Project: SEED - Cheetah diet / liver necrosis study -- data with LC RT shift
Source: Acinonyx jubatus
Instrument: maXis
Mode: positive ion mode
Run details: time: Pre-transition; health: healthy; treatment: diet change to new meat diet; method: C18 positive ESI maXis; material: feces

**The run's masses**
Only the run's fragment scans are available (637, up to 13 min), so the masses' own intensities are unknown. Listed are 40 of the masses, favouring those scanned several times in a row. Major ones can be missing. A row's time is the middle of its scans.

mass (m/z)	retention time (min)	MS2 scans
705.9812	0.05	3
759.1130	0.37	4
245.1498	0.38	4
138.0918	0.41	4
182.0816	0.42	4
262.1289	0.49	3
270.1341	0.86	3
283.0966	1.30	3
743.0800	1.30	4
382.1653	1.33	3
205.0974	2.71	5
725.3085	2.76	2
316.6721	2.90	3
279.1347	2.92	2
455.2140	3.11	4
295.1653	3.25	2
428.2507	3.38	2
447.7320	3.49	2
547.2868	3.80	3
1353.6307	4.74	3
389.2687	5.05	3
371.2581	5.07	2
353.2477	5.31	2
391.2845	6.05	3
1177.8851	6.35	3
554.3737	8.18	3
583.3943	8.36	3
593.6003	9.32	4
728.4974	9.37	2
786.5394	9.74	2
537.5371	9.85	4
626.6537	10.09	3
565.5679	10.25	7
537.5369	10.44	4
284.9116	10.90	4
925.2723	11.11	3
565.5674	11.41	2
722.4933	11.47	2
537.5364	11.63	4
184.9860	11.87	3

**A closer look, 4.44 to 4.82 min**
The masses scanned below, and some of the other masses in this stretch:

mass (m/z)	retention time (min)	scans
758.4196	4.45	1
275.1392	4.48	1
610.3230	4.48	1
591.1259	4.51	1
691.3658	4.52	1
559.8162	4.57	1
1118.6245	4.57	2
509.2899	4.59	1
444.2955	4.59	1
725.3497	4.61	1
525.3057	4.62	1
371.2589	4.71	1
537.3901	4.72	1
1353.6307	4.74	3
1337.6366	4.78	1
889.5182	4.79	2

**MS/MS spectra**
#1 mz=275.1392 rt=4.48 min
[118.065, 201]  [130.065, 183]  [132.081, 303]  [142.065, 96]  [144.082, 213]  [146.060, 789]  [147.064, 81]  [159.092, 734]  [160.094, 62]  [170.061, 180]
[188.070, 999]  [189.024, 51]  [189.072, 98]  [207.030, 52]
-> C15H19N2O3+; most likely C15H18N2O3 as [M+H]+. No structure assigned. (p = 1.00). Likely class: Carboxylic acids and derivatives.
Peaks: 118.065 = C8H8N+; 130.065 = C9H8N+; 132.081 = C9H10N+; 142.065 = C10H8N+; 144.082 = C10H10N+; 146.060 = C9H8NO+; 159.092 = C10H11N2+; 170.061 = C11H8NO+
Structure candidates for C15H18N2O3 [M+H]+, most likely first: C4:0 N-Acyl Tryptophan, CCCC(=O)NC(Cc1c[nH]c2ccccc12)C(=O)O (in silico), p=0.07; 3-(1H-indol-3-yl)-2-(2-methylpropanamido)propanoic acid, CC(C)C(=O)NC(Cc1c[nH]c2ccccc12)C(=O)O, p=0.05; something else, p=0.88

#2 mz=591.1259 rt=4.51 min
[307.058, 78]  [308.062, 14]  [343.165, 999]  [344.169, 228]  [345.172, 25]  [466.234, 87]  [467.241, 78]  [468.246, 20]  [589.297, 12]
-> The ion is C32H24NaO10+. A better scan would help confirm this. Some main peaks are unassigned, so the spectrum may be mixed.

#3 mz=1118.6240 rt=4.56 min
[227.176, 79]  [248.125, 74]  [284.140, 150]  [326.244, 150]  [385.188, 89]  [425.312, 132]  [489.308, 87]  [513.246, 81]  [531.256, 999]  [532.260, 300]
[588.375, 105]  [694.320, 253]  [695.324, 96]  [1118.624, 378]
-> Ion formula probably C56H84N11O13+. Some main peaks are unassigned, so the spectrum may be mixed.

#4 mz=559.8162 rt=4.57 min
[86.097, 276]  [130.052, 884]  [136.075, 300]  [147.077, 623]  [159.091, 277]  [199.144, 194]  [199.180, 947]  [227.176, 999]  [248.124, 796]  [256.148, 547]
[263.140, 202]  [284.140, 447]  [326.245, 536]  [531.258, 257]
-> By mass alone: 147.077 C5H11N2O3+, 86.097 C5H12N+. Often a marker: 86.097 (leucine or isoleucine immonium); isomers are possible.

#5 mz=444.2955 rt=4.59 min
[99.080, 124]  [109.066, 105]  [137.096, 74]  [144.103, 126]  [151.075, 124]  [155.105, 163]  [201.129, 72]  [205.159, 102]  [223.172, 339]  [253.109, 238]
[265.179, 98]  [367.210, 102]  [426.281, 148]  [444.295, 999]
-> Ion formula probably C23H42NO7+. A better scan would help confirm this.

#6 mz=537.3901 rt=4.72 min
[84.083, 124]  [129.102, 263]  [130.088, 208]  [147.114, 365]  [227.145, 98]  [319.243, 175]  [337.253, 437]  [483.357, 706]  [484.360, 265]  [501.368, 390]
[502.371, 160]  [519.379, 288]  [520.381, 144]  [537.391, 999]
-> C30H53N2O6+; most likely C30H52N2O6 as [M+H]+. No structure assigned. A better scan would help confirm this. (p = 0.91).
Peaks: 129.102 = C6H13N2O+; 130.088 = C6H12NO2+; 227.145 = C16H19O+; 483.357 = C27H49NO6+•; 501.368 = C30H49N2O4+; 519.379 = C30H51N2O5+; 537.391 = precursor
Structure candidates for C30H52N2O6 [M+H]+, most likely first: Lys-CA, CC(CCC(=O)NC(CCCCN)C(=O)O)C1CCC2C3C(O)CC4CC(O)CCC4(C)C3CC(O)C12C, p=0.26; something else, p=0.74

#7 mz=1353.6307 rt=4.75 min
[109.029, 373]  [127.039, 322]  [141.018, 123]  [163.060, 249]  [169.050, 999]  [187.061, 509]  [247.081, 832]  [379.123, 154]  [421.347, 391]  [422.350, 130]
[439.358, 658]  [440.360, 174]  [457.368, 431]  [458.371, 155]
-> Ion formula probably C63H101O31+. (p = 0.89). Likely class: Organooxygen compounds.
Peaks: 109.029 = C6H5O2+; 127.039 = C6H7O3+; 141.018 = C6H5O4+; 163.060 = C6H11O5+; 169.050 = C8H9O4+; 187.061 = C8H11O5+; 247.081 = C10H15O7+; 379.123 = C15H23O11+; 421.347 = C30H45O+; 439.358 = C30H47O2+; 457.368 = C30H49O3+

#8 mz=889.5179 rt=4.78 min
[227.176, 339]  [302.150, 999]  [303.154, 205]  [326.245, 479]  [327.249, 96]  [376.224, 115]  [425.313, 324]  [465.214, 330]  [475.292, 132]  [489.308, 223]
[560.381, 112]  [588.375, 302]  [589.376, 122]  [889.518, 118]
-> Tentatively CC(C)CC(N)C(=O)NC(CC(C)C)C(=O)NC(C(=O)NC(C(=O)NC(Cc1ccc(O)cc1)C(=O)N1CCCC1C(=O)NC(Cc1c[nH]c2ccccc12)C(=O)O)C(C)C)C(C)C or a related isomer (C47H68N8O9, [M+H]+). (p = 0.67).
Peaks: 227.176 = C12H23N2O2+; 302.150 = C16H20N3O3+; 326.245 = C17H32N3O3+; 889.518 = precursor

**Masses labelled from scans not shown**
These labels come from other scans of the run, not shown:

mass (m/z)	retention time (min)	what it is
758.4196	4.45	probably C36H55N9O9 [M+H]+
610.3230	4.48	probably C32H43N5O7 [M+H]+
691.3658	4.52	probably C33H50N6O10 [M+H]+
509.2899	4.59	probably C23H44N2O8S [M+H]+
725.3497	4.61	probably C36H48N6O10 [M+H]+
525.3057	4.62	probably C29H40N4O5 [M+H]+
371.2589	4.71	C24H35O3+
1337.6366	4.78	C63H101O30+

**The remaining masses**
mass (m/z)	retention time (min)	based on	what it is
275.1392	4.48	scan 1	probably C15H18N2O3 [M+H]+
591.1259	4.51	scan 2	probably C32H24NaO10+ (the spectrum may be mixed)
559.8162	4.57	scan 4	unlabelled
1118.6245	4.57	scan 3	tentatively C56H84N11O13+ (the spectrum may be mixed)
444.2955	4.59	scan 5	tentatively C23H42NO7+
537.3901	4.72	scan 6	probably C30H52N2O6 [M+H]+
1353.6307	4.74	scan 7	tentatively C63H101O31+
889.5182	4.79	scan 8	tentatively CC(C)CC(N)C(=O)NC(CC(C)C)C(=O)NC(C(=O)NC(C(=O)NC(Cc1ccc(O)cc1)C(=O)N1CCCC1C(=O)NC(Cc1c[nH]c2ccccc12)C(=O)O)C(C)C)C(C)C or an isomer, C47H68N8O9 [M+H]+